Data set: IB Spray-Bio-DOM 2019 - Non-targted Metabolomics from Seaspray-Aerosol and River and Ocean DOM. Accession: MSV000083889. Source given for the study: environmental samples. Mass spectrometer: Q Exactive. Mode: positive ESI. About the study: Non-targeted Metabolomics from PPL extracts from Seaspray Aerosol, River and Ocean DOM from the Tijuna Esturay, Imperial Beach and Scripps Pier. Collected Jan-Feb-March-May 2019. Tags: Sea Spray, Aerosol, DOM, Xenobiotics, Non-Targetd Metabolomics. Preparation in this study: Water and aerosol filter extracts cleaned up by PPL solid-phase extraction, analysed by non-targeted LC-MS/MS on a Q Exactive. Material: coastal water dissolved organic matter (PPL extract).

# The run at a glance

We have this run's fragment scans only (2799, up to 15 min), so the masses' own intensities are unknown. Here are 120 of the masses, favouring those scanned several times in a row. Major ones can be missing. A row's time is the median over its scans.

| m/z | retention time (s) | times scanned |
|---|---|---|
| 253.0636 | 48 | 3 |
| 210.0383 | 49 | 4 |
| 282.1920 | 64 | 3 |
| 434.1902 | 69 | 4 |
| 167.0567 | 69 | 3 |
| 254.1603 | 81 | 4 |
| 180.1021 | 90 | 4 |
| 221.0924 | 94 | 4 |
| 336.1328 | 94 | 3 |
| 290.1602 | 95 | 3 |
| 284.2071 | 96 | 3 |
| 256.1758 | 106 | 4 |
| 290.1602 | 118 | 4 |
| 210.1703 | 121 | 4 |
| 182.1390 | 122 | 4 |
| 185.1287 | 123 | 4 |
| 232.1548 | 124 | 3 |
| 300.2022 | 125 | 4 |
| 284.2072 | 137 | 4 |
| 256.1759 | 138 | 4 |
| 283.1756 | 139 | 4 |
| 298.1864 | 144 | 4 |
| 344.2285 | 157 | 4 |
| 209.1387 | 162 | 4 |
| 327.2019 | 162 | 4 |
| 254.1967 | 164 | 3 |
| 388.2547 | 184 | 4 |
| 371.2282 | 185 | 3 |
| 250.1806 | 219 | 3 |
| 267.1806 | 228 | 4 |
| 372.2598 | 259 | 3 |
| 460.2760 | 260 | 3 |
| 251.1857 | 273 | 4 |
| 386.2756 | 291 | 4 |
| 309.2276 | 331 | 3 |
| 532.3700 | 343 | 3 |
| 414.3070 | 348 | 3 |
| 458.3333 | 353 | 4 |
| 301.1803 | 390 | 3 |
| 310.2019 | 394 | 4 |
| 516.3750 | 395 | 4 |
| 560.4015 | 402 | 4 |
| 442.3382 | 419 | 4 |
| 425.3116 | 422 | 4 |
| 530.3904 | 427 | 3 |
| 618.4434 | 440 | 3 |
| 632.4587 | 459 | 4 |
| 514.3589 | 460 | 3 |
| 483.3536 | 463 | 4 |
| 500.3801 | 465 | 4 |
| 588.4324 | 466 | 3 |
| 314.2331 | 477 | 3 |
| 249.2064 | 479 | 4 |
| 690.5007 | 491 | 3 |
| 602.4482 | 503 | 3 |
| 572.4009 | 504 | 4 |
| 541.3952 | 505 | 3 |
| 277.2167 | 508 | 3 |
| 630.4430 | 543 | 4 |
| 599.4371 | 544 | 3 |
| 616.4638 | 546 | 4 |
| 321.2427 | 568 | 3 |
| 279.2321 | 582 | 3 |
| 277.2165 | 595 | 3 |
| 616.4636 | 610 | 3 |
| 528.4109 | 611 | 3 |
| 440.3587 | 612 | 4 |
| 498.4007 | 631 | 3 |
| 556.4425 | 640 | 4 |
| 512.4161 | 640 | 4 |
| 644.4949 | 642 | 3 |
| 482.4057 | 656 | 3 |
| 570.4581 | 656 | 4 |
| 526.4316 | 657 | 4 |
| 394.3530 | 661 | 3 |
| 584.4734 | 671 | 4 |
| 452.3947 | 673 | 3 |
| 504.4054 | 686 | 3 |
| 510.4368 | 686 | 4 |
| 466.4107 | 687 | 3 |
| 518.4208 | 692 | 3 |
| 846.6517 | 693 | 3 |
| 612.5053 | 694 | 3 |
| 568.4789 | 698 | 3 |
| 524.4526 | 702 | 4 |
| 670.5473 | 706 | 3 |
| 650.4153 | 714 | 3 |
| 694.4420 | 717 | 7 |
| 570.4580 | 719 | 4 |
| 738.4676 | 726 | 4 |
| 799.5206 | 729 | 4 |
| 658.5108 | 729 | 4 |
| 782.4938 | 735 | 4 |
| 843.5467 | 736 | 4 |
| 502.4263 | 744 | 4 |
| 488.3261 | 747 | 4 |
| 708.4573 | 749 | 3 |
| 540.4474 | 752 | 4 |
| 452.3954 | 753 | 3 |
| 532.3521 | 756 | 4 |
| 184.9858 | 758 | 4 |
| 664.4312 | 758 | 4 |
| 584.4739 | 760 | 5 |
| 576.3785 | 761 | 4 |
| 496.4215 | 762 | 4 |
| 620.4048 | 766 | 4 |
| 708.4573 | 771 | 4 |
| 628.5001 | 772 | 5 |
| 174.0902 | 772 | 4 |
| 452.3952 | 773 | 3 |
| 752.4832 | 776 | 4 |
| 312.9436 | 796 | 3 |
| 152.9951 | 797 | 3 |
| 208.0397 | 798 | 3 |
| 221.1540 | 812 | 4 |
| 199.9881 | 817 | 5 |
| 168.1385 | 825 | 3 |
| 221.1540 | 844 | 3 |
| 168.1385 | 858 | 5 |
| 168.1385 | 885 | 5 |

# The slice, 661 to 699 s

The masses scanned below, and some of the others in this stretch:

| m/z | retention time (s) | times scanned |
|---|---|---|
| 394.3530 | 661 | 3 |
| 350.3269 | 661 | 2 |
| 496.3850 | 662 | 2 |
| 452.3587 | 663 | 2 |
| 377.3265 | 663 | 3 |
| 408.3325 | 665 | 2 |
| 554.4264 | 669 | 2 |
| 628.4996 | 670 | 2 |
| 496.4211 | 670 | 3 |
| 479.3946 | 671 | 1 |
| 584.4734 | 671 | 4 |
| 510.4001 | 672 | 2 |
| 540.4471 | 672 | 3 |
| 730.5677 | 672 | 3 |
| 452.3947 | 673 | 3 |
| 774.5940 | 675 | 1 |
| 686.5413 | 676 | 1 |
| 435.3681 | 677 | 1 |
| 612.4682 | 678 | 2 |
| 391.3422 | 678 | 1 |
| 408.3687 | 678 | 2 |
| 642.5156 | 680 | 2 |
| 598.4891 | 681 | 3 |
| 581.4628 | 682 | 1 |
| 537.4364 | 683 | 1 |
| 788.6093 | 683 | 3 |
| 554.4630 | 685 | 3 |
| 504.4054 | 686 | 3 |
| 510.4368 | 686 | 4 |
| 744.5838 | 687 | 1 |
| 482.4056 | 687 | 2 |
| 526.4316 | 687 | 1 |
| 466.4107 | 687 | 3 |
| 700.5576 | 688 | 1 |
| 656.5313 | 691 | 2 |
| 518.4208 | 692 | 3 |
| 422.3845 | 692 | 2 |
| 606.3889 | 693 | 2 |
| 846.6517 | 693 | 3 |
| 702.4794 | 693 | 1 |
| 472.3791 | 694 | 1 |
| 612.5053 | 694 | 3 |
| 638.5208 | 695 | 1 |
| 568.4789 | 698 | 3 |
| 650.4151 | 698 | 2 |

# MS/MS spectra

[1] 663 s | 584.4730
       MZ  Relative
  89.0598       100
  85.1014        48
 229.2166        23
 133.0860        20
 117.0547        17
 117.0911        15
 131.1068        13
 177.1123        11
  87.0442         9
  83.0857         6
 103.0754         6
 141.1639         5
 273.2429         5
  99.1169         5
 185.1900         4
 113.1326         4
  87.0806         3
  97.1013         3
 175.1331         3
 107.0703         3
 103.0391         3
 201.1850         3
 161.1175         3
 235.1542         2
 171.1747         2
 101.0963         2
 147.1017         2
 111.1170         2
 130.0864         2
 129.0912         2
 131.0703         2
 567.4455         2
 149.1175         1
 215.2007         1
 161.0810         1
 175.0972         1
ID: [M+NH4]+ of C30H62O9; a weak lead is CCCCCCCCCCCCCCOCCOCCOCCOCCOCCOCCOCCOCCO or something close to it. Confidence 0.51. Class: Organooxygen compounds.
Peak assignments:
  83.0857 C6H11+
  85.1014 C6H13+
  87.0442 C4H7O2+
  89.0598 C4H9O2+
  99.1169 C7H15+
  103.0754 C5H11O2+
  117.0547 C5H9O3+
  117.0911 C6H13O2+
  131.1068 C7H15O2+
  141.1639 C10H21+
  177.1123 C8H17O4+
  229.2166 C14H29O2+
  273.2429 C16H33O3+

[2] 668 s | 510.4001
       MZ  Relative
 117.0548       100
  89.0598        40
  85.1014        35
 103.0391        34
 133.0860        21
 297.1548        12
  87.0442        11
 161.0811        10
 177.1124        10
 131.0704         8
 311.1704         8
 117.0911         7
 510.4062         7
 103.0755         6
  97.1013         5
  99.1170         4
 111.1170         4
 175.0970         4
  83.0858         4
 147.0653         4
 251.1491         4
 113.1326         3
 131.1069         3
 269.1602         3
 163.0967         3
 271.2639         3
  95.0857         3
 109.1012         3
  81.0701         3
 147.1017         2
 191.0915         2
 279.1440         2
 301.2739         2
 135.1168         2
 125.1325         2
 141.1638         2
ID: [M+NH4]+ of C26H52O8; a weak lead is CCCCCCCCCCCCCOCCOCCOCCOCCOCCOCC(=O)OC or something close to it. Confidence 0.50.
Peak assignments:
  83.0858 C6H11+
  85.1014 C6H13+
  87.0442 C4H7O2+
  89.0598 C4H9O2+
  97.1013 C7H13+
  99.1170 C7H15+
  103.0391 C4H7O3+
  103.0755 C5H11O2+
  111.1170 C8H15+
  117.0548 C5H9O3+
  117.0911 C6H13O2+
  131.0704 C6H11O3+
  161.0811 C7H13O4+
  175.0970 C8H15O4+
  177.1124 C8H17O4+
  297.1548 C12H25O8+
  311.1704 C13H27O8+ loss of C13H29N
  510.4062 C26H56NO8+ (precursor)

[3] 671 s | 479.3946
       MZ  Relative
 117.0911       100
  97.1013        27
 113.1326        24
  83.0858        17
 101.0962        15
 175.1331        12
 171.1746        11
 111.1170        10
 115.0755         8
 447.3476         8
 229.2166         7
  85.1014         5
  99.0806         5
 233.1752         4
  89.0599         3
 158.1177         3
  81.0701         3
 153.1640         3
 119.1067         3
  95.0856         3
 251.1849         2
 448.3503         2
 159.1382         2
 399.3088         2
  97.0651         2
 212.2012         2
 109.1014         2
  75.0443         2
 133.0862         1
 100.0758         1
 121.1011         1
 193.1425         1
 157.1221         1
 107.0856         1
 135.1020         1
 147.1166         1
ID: C26H55O7+; most likely C26H54O7 as [M+H]+. No structure assigned. Confidence 0.98. Class: Organooxygen compounds.
Structure candidates for C26H54O7 [M+H]+, most likely first:
  CCCCCCCCOC(C)COC(C)COC(C)COC(C)COC(C)COC(C)CO, p=0.18
  CCCCCCCCOCC(C)OCC(C)OCC(C)OCC(C)OCC(C)OCC(C)O (in silico), p=0.09
  none of these, p=0.73
Peak assignments:
  83.0858 C6H11+
  85.1014 C6H13+
  97.1013 C7H13+
  99.0806 C6H11O+
  101.0962 C6H13O+
  111.1170 C8H15+
  113.1326 C8H17+
  115.0755 C6H11O2+
  117.0911 C6H13O2+
  171.1746 C11H23O+
  175.1331 C9H19O3+
  229.2166 C14H29O2+
  233.1752 C12H25O4+

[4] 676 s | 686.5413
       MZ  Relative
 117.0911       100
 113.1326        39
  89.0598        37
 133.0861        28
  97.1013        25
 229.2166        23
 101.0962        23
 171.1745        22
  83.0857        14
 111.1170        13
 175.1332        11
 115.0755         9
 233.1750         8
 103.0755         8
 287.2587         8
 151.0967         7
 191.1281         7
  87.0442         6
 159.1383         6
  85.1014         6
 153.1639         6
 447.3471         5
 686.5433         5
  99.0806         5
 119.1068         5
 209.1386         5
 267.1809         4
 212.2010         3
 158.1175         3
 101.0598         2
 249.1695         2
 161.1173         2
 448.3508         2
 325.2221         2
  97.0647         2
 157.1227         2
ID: C35H76NO11+; most likely C35H72O11 as [M+NH4]+. No structure assigned. Confidence 0.96. Class: Organooxygen compounds.
Structure candidates for C35H72O11 [M+NH4]+, most likely first:
  CCCCCCCCOCC(C)OCC(C)OCC(C)OCC(C)OCC(C)OCC(C)OCC(C)OCCOCCOCCO (in silico), p=0.12
  none of these, p=0.88
Peak assignments:
  83.0857 C6H11+
  85.1014 C6H13+
  87.0442 C4H7O2+
  89.0598 C4H9O2+
  97.1013 C7H13+
  99.0806 C6H11O+
  101.0962 C6H13O+
  103.0755 C5H11O2+
  111.1170 C8H15+
  113.1326 C8H17+
  115.0755 C6H11O2+
  117.0911 C6H13O2+
  119.1068 C6H15O2+
  151.0967 C6H15O4+
  153.1639 C11H21+
  159.1383 C9H19O2+
  171.1745 C11H23O+
  175.1332 C9H19O3+
  191.1281 C9H19O4+
  209.1386 C9H21O5+
  229.2166 C14H29O2+
  233.1750 C12H25O4+
  267.1809 C12H27O6+
  287.2587 C17H35O3+
  686.5433 C35H76NO11+ (precursor)

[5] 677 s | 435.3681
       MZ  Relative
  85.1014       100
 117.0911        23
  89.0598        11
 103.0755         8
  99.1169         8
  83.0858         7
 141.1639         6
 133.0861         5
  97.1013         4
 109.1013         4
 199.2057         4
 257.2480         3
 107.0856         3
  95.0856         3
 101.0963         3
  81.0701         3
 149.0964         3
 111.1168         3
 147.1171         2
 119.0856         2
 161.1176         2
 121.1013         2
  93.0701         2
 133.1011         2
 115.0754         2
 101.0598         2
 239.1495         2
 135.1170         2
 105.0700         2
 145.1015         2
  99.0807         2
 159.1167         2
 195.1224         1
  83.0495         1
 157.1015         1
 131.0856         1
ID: C24H51O6+; most likely C24H50O6 as [M+H]+. No structure assigned. Confidence 0.96.
Structure candidates for C24H50O6 [M+H]+, most likely first:
  CCCCCCCCCCCCOCC(C)OCC(C)OCCOCCOCCO, p=0.16
  CCCCCCCCCCCCCCOCCOCCOCCOCCOCCO, p=0.13
  CCCCCCCCCCOCC(C)OCC(C)OCC(C)OCC(C)OCCO (in silico), p=0.05
  none of these, p=0.66
Peak assignments:
  83.0858 C6H11+
  85.1014 C6H13+
  97.1013 C7H13+
  99.1169 C7H15+
  103.0755 C5H11O2+
  117.0911 C6H13O2+
  141.1639 C10H21+

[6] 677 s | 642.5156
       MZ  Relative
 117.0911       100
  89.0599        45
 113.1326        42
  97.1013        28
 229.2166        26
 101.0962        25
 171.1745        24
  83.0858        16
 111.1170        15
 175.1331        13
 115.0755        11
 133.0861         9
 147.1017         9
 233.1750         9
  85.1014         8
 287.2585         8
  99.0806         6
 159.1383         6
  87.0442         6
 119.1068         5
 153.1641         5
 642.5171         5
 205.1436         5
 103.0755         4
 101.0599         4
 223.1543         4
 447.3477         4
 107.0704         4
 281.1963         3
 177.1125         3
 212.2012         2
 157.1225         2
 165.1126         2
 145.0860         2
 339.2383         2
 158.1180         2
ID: C33H72NO10+; most likely C33H68O10 as [M+NH4]+. No structure assigned. Confidence 0.98. Class: Organooxygen compounds.
Structure candidates for C33H68O10 [M+NH4]+, most likely first:
  CCCCCCCCOCC(C)OCC(C)OCC(C)OCC(C)OCC(C)OCC(C)OCC(C)OCCOCCO (in silico), p=0.17
  none of these, p=0.83
Peak assignments:
  83.0858 C6H11+
  85.1014 C6H13+
  87.0442 C4H7O2+
  89.0599 C4H9O2+
  97.1013 C7H13+
  99.0806 C6H11O+
  101.0599 C5H9O2+
  101.0962 C6H13O+
  103.0755 C5H11O2+
  111.1170 C8H15+
  113.1326 C8H17+
  115.0755 C6H11O2+
  117.0911 C6H13O2+
  119.1068 C6H15O2+
  147.1017 C7H15O3+
  153.1641 C11H21+
  159.1383 C9H19O2+
  171.1745 C11H23O+
  175.1331 C9H19O3+
  205.1436 C10H21O4+
  229.2166 C14H29O2+
  233.1750 C12H25O4+
  287.2585 C17H35O3+
  642.5171 C33H72NO10+ (precursor)

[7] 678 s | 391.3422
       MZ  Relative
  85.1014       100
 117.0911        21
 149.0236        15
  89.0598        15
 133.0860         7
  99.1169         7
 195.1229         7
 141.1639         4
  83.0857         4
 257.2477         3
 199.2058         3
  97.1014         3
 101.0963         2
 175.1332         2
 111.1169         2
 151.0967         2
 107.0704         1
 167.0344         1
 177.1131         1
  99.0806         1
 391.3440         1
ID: Ion formula C22H47O5+; adduct and structure open. Confidence 1.00.
Peak assignments:
  85.1014 C6H13+
  99.1169 C7H15+
  117.0911 C6H13O2+
  141.1639 C10H21+
  195.1229 C8H19O5+ loss of C14H28
  391.3440 C22H47O5+ (precursor)

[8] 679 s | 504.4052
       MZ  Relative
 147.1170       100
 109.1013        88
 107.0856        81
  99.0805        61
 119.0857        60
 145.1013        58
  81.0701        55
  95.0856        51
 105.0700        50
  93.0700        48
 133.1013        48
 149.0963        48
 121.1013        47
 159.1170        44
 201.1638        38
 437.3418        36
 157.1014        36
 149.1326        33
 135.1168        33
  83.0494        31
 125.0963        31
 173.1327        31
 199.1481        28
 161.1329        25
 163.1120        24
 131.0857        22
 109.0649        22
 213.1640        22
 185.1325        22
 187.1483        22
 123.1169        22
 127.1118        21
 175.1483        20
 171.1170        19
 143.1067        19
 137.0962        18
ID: Ion formula C31H54NO4+; adduct and structure open. Confidence 1.00.
Peak assignments:
  81.0701 C6H9+
  83.0494 C5H7O+
  93.0700 C7H9+
  95.0856 C7H11+
  99.0805 C6H11O+
  105.0700 C8H9+
  107.0856 C8H11+
  109.0649 C7H9O+
  109.1013 C8H13+
  119.0857 C9H11+
  121.1013 C9H13+
  123.1169 C9H15+
  125.0963 C8H13O+
  127.1118 C8H15O+
  131.0857 C10H11+
  135.1168 C10H15+
  137.0962 C9H13O+
  143.1067 C8H15O2+
  145.1013 C11H13+
  147.1170 C11H15+
  149.0963 C10H13O+
  149.1326 C11H17+
  157.1014 C12H13+
  159.1170 C12H15+
  161.1329 C12H17+
  163.1120 C11H15O+
  171.1170 C13H15+
  173.1327 C13H17+
  175.1483 C13H19+
  185.1325 C14H17+
  187.1483 C14H19+
  199.1481 C15H19+
  201.1638 C15H21+
  213.1640 C16H21+
  437.3418 C30H45O2+

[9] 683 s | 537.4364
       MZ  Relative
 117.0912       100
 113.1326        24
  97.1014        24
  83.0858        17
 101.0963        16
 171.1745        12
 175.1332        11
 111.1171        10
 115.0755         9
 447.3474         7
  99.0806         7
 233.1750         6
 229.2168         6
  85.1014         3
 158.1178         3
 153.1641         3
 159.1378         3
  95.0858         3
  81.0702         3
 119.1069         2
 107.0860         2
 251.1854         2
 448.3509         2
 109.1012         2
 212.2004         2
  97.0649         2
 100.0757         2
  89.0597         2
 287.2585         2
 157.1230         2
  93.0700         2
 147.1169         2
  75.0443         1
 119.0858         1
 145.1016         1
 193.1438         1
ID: C29H61O8+; most likely C29H60O8 as [M+H]+. No structure assigned. Confidence 0.93.
Structure candidates for C29H60O8 [M+H]+, most likely first:
  CCCCCCCCOCC(C)OCC(C)OCC(C)OCC(C)OCC(C)OCC(C)OCC(C)O (in silico), p=0.13
  none of these, p=0.87
Peak assignments:
  83.0858 C6H11+
  97.1014 C7H13+
  99.0806 C6H11O+
  101.0963 C6H13O+
  111.1171 C8H15+
  113.1326 C8H17+
  115.0755 C6H11O2+
  117.0912 C6H13O2+
  171.1745 C11H23O+
  175.1332 C9H19O3+
  229.2168 C14H29O2+
  233.1750 C12H25O4+

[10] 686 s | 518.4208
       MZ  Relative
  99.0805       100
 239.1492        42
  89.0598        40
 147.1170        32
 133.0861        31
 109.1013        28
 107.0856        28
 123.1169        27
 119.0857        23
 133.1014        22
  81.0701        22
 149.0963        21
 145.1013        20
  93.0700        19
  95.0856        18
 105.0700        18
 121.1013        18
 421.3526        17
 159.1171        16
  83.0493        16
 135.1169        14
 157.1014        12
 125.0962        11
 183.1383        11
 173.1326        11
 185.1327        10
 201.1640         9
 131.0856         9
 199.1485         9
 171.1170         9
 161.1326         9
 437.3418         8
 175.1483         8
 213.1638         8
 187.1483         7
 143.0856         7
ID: C32H56NO4+; most likely C32H52O4 as [M+NH4]+. No structure assigned. Confidence 0.96.
Peak assignments:
  81.0701 C6H9+
  83.0493 C5H7O+
  93.0700 C7H9+
  95.0856 C7H11+
  99.0805 C6H11O+
  105.0700 C8H9+
  107.0856 C8H11+
  109.1013 C8H13+
  119.0857 C9H11+
  121.1013 C9H13+
  123.1169 C9H15+
  125.0962 C8H13O+
  131.0856 C10H11+
  135.1169 C10H15+
  143.0856 C11H11+
  145.1013 C11H13+
  147.1170 C11H15+
  149.0963 C10H13O+
  157.1014 C12H13+
  159.1171 C12H15+
  161.1326 C12H17+
  171.1170 C13H15+
  173.1326 C13H17+
  175.1483 C13H19+
  183.1383 C11H19O2+
  185.1327 C14H17+
  187.1483 C14H19+
  199.1485 C15H19+
  201.1640 C15H21+
  213.1638 C16H21+
  437.3418 C30H45O2+

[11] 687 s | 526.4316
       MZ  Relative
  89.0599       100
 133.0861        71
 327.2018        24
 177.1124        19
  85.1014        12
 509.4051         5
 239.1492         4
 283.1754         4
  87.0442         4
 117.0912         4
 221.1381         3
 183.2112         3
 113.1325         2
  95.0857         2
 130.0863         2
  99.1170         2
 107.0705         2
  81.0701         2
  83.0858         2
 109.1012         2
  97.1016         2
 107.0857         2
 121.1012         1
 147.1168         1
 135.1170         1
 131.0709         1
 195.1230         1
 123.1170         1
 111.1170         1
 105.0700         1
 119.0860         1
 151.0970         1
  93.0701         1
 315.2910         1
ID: C27H60NO8+; most likely C27H56O8 as [M+NH4]+. No structure assigned. Confidence 0.98.
Structure candidates for C27H56O8 [M+NH4]+, most likely first:
  CCCCCCCCCCCCCOCCOCCOCCOCCOCCOCCOCCO, p=0.19
  CCCCCCCCCCCC(C)OCCOCCOCCOCCOCCOCCOCCO (in silico), p=0.10
  none of these, p=0.71
Peak assignments:
  85.1014 C6H13+
  239.1492 C10H23O6+
  327.2018 C14H31O8+ loss of C13H29N
  509.4051 C27H57O8+ loss of NH3

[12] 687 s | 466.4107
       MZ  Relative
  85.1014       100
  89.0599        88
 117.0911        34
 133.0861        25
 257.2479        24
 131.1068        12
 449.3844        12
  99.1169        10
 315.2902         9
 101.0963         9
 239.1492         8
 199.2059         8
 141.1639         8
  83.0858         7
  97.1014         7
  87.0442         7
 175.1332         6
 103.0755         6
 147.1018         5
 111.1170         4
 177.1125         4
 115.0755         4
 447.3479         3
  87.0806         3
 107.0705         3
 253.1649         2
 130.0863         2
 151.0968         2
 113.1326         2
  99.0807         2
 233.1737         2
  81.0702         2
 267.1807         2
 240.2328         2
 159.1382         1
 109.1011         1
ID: C25H56NO6+; most likely C25H52O6 as [M+NH4]+. No structure assigned. Confidence 0.95.
Structure candidates for C25H52O6 [M+NH4]+, most likely first:
  CCCCCCCCCCOCC(C)OCC(C)OCC(C)OCC(C)OCC(C)O (in silico), p=0.19
  CCCCCCCCCCOC(C)COC(C)COC(C)COC(C)COC(C)CO, p=0.04
  none of these, p=0.77
Peak assignments:
  83.0858 C6H11+
  85.1014 C6H13+
  87.0442 C4H7O2+
  97.1014 C7H13+
  99.1169 C7H15+
  101.0963 C6H13O+
  103.0755 C5H11O2+
  111.1170 C8H15+
  117.0911 C6H13O2+
  131.1068 C7H15O2+
  141.1639 C10H21+
  147.1018 C7H15O3+
  175.1332 C9H19O3+
  199.2059 C13H27O+
  239.1492 C10H23O6+
  449.3844 C25H53O6+ loss of NH3

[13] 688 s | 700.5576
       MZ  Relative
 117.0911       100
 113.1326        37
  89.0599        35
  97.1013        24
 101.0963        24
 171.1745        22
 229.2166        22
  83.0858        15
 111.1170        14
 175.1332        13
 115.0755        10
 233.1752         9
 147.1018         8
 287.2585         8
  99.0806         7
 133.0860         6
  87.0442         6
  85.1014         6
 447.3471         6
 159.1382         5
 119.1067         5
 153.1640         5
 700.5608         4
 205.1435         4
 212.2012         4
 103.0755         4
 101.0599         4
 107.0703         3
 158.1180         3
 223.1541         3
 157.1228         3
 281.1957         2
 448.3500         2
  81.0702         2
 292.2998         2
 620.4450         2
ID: C36H78NO11+; most likely C36H74O11 as [M+NH4]+. No structure assigned. Confidence 0.93.
Structure candidates for C36H74O11 [M+NH4]+, most likely first:
  CCCCCCCCOCC(C)OCC(C)OCC(C)OCC(C)OCC(C)OCC(C)OCC(C)OCC(C)OCCOCCO (in silico), p=0.17
  none of these, p=0.83
Peak assignments:
  83.0858 C6H11+
  85.1014 C6H13+
  87.0442 C4H7O2+
  89.0599 C4H9O2+
  97.1013 C7H13+
  99.0806 C6H11O+
  101.0963 C6H13O+
  111.1170 C8H15+
  113.1326 C8H17+
  115.0755 C6H11O2+
  117.0911 C6H13O2+
  119.1067 C6H15O2+
  147.1018 C7H15O3+
  153.1640 C11H21+
  159.1382 C9H19O2+
  171.1745 C11H23O+
  175.1332 C9H19O3+
  229.2166 C14H29O2+
  233.1752 C12H25O4+
  287.2585 C17H35O3+
  700.5608 C36H78NO11+ (precursor)

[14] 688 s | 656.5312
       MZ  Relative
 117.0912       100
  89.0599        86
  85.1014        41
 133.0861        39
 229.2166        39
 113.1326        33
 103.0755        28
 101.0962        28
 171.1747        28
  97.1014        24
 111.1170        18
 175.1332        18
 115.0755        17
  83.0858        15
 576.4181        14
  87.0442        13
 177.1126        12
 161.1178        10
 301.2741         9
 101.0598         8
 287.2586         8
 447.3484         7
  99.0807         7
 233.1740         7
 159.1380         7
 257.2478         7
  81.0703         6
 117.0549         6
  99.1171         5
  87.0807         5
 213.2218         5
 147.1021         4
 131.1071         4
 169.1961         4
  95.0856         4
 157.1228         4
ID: C34H74NO10+; most likely C34H70O10 as [M+NH4]+. No structure assigned. Confidence 0.92.
Peak assignments:
  81.0703 C6H9+
  83.0858 C6H11+
  85.1014 C6H13+
  87.0442 C4H7O2+
  87.0807 C5H11O+
  95.0856 C7H11+
  97.1014 C7H13+
  99.0807 C6H11O+
  99.1171 C7H15+
  101.0598 C5H9O2+
  101.0962 C6H13O+
  103.0755 C5H11O2+
  111.1170 C8H15+
  113.1326 C8H17+
  115.0755 C6H11O2+
  117.0549 C5H9O3+
  117.0912 C6H13O2+
  131.1071 C7H15O2+
  147.1021 C7H15O3+
  157.1228 C9H17O2+
  159.1380 C9H19O2+
  161.1178 C8H17O3+
  169.1961 C12H25+
  171.1747 C11H23O+
  175.1332 C9H19O3+
  213.2218 C14H29O+
  229.2166 C14H29O2+
  257.2478 C16H33O2+
  287.2586 C17H35O3+
  301.2741 C18H37O3+

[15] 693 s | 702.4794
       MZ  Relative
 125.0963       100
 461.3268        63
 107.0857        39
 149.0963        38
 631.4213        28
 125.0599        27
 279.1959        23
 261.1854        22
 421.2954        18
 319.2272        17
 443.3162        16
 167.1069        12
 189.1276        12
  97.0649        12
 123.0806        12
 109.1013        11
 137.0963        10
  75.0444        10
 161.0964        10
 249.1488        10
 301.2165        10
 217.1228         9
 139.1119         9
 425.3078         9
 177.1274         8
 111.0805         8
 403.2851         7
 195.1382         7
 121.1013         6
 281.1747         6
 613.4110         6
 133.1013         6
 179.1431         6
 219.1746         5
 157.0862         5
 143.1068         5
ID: C37H68NO11+; most likely C37H64O11 as [M+NH4]+. No structure assigned. Confidence 0.97.
Structure candidates for C37H64O11 [M+NH4]+, most likely first:
  CCC1(C2OC(C3OC(O)(CO)C(C)CC3C)CC2C)CCC(C2(C)CCC3(CC(O)C(C)C(C(C)C(OC)C(C)C(=O)OC)O3)O2)O1, p=0.12
  CCC1(C2OC(C3OC(CO)(OC)C(C)CC3C)CC2C)CCC(C2(C)CCC3(CC(O)C(C)C(C(C)C(OC)C(C)C(=O)O)O3)O2)O1, p=0.04
  CCC1(C2CCC(CC)(C3OC(C4OC(O)(CO)C(C)CC4C)CC3C)O2)CCC2(CC(O)C(C)C(C(C)C(OC)C(C)C(=O)O)O2)O1, p=0.03
  none of these, p=0.81
Peak assignments:
  75.0444 C3H7O2+
  97.0649 C6H9O+
  107.0857 C8H11+
  109.1013 C8H13+
  111.0805 C7H11O+
  121.1013 C9H13+
  123.0806 C8H11O+
  125.0599 C7H9O2+
  125.0963 C8H13O+
  137.0963 C9H13O+
  139.1119 C9H15O+
  143.1068 C8H15O2+
  149.0963 C10H13O+
  157.0862 C8H13O3+
  161.0964 C11H13O+
  167.1069 C10H15O2+
  177.1274 C12H17O+
  179.1431 C12H19O+
  189.1276 C13H17O+
  195.1382 C12H19O2+
  217.1228 C14H17O2+
  219.1746 C15H23O+
  249.1488 C15H21O3+
  261.1854 C17H25O2+
  279.1959 C17H27O3+
  281.1747 C16H25O4+
  301.2165 C20H29O2+
  319.2272 C20H31O3+
  421.2954 C25H41O5+
  613.4110 C37H57O7+
  631.4213 C37H59O8+

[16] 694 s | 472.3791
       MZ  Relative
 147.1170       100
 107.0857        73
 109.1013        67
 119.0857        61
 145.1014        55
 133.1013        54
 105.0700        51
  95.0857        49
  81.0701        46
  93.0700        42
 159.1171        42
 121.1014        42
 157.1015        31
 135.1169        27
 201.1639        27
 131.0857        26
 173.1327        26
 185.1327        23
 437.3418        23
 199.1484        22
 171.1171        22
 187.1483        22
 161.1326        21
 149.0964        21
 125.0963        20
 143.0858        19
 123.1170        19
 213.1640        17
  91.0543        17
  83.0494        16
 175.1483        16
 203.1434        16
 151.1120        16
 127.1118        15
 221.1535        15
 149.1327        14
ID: Ion formula C30H50NO3+; adduct and structure open. Confidence 1.00.
Peak assignments:
  81.0701 C6H9+
  83.0494 C5H7O+
  91.0543 C7H7+
  93.0700 C7H9+
  95.0857 C7H11+
  105.0700 C8H9+
  107.0857 C8H11+
  109.1013 C8H13+
  119.0857 C9H11+
  121.1014 C9H13+
  123.1170 C9H15+
  125.0963 C8H13O+
  127.1118 C8H15O+
  131.0857 C10H11+
  135.1169 C10H15+
  143.0858 C11H11+
  145.1014 C11H13+
  147.1170 C11H15+
  149.0964 C10H13O+
  149.1327 C11H17+
  151.1120 C10H15O+
  157.1015 C12H13+
  159.1171 C12H15+
  161.1326 C12H17+
  171.1171 C13H15+
  173.1327 C13H17+
  175.1483 C13H19+
  185.1327 C14H17+
  187.1483 C14H19+
  199.1484 C15H19+
  201.1639 C15H21+
  203.1434 C14H19O+
  213.1640 C16H21+
  221.1535 C14H21O2+
  437.3418 C30H45O2+ loss of H2O + NH3

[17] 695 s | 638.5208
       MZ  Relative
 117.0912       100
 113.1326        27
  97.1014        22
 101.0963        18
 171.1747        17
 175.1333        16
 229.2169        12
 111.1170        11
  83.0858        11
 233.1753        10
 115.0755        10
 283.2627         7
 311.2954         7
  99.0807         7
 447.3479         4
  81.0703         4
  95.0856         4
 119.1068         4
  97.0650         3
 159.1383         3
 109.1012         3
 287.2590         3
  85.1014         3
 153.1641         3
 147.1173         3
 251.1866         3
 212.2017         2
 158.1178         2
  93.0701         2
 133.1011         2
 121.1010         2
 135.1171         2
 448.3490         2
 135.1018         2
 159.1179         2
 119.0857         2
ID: C34H72NO9+; most likely C34H68O9 as [M+NH4]+. No structure assigned. Confidence 0.97.
Peak assignments:
  81.0703 C6H9+
  83.0858 C6H11+
  95.0856 C7H11+
  97.1014 C7H13+
  99.0807 C6H11O+
  101.0963 C6H13O+
  111.1170 C8H15+
  113.1326 C8H17+
  115.0755 C6H11O2+
  117.0912 C6H13O2+
  119.1068 C6H15O2+
  171.1747 C11H23O+
  175.1333 C9H19O3+
  229.2169 C14H29O2+
  233.1753 C12H25O4+
  283.2627 C18H35O2+
  311.2954 C20H39O2+

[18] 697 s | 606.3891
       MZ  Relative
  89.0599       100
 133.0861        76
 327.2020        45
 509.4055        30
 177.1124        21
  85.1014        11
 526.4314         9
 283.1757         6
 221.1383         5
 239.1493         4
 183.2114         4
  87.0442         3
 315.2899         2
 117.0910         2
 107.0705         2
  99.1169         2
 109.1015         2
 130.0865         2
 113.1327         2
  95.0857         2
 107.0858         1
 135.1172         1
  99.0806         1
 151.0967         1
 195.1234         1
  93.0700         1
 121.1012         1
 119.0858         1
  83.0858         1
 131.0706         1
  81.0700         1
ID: C27H60NO11S+; most likely C27H56O11S as [M+NH4]+. No structure assigned. Confidence 0.91. Class: Organic sulfuric acids and derivatives.
Structure candidates for C27H56O11S [M+NH4]+, most likely first:
  CCCCCCCCCCCCCOCCOCCOCCOCCOCCOCCOCCOS(=O)(=O)O, p=0.47
  none of these, p=0.53
Peak assignments:
  85.1014 C6H13+
  89.0599 C4H9O2+
  177.1124 C8H17O4+
  221.1383 C10H21O5+
  239.1493 C10H23O6+
  283.1757 C12H27O7+
  327.2020 C14H31O8+
  509.4055 C27H57O8+ loss of H3NO3S

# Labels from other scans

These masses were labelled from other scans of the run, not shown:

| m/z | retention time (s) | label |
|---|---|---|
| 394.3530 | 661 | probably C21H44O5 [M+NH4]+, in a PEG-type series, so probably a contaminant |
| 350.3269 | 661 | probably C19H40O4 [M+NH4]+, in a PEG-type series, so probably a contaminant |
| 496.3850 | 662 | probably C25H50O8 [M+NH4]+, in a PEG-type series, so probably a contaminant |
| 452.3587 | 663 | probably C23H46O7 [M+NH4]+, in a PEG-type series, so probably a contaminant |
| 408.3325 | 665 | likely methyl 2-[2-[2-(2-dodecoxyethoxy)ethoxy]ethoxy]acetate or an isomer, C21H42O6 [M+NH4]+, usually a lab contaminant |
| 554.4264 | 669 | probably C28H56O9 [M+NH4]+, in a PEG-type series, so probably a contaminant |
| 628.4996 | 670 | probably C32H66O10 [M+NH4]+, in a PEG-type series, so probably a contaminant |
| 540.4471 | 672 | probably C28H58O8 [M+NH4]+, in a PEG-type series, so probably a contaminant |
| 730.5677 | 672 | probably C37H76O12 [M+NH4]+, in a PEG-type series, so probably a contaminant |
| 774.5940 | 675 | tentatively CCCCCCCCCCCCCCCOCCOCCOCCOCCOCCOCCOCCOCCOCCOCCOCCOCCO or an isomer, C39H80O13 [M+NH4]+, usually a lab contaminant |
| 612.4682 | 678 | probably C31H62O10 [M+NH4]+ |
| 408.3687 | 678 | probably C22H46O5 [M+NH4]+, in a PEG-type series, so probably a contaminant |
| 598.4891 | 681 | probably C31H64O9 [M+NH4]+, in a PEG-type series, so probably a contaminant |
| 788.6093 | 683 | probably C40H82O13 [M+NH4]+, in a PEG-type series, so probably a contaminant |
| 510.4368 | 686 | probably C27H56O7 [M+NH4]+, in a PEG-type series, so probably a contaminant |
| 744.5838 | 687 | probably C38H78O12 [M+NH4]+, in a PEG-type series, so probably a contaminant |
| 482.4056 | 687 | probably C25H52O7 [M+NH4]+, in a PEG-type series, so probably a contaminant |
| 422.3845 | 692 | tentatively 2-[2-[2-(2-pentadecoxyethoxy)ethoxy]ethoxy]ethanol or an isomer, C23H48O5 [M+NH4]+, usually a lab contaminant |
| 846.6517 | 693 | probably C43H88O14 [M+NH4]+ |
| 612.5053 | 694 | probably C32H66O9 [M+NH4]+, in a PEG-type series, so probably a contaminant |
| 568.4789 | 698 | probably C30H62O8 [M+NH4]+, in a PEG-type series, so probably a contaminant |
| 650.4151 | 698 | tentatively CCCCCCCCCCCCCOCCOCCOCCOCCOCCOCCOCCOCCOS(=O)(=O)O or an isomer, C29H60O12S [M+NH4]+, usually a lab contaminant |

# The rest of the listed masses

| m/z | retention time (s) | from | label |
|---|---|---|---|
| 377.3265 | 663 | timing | probably [M+H]+ of the molecule that gives 394.3530 (C21H44O5), in a PEG-type series, so probably a contaminant |
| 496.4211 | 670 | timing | probably [M+NH4]+ of the molecule that gives 479.3946 (C26H54O7) |
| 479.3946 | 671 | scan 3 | probably C26H54O7 [M+H]+ |
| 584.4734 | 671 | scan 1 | tentatively CCCCCCCCCCCCCCOCCOCCOCCOCCOCCOCCOCCOCCO or an isomer, C30H62O9 [M+NH4]+, usually a lab contaminant |
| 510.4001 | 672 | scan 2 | tentatively CCCCCCCCCCCCCOCCOCCOCCOCCOCCOCC(=O)OC or an isomer, C26H52O8 [M+NH4]+, usually a lab contaminant |
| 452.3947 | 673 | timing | probably [M+NH4]+ of the molecule that gives 435.3681 (C24H50O6) |
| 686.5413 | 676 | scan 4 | probably C35H72O11 [M+NH4]+, in a PEG-type series, so probably a contaminant |
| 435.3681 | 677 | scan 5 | probably C24H50O6 [M+H]+ |
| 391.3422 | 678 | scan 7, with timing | probably [M+H]+ of the molecule that gives 408.3687 (C22H46O5), in a PEG-type series, so probably a contaminant |
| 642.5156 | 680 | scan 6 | probably C33H68O10 [M+NH4]+, in a PEG-type series, so probably a contaminant |
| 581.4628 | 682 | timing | probably [M+H]+ of the molecule that gives 598.4891 (C31H64O9), in a PEG-type series, so probably a contaminant |
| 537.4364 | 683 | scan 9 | probably C29H60O8 [M+H]+ |
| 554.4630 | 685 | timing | probably [M+NH4]+ of the molecule that gives 537.4364 (C29H60O8) |
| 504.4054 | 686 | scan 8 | C31H54NO4+ |
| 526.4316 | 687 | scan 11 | probably C27H56O8 [M+NH4]+, in a PEG-type series, so probably a contaminant |
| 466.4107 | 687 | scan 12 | probably C25H52O6 [M+NH4]+, in a PEG-type series, so probably a contaminant |
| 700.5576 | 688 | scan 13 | probably C36H74O11 [M+NH4]+, in a PEG-type series, so probably a contaminant |
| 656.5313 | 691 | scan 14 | probably C34H70O10 [M+NH4]+, in a PEG-type series, so probably a contaminant |
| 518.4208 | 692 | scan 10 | probably C32H52O4 [M+NH4]+ |
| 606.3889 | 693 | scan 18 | probably C27H56O11S [M+NH4]+, in a PEG-type series, so probably a contaminant |
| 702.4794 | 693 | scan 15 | probably C37H64O11 [M+NH4]+ |
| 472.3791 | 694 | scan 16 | C30H50NO3+ |
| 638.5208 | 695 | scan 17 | probably C34H68O9 [M+NH4]+ |

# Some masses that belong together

- At 661 s, 2 masses probably come from one molecule, C21H44O5, in a PEG-type series, so probably a contaminant: 394.3530 [M+NH4]+ and 377.3265 [M+H]+.
- At 671 s, 2 masses probably come from one molecule, C26H54O7: 479.3946 [M+H]+ and 496.4211 [M+NH4]+.
- At 677 s, 2 masses probably come from one molecule, C24H50O6: 435.3681 [M+H]+ and 452.3947 [M+NH4]+.
- At 678 s, 2 masses probably come from one molecule, C22H46O5, in a PEG-type series, so probably a contaminant: 408.3687 [M+NH4]+ and 391.3422 [M+H]+.
- At 681 s, 2 masses probably come from one molecule, C31H64O9, in a PEG-type series, so probably a contaminant: 598.4891 [M+NH4]+ and 581.4628 [M+H]+.
- At 683 s, 2 masses probably come from one molecule, C29H60O8: 537.4364 [M+H]+ and 554.4630 [M+NH4]+.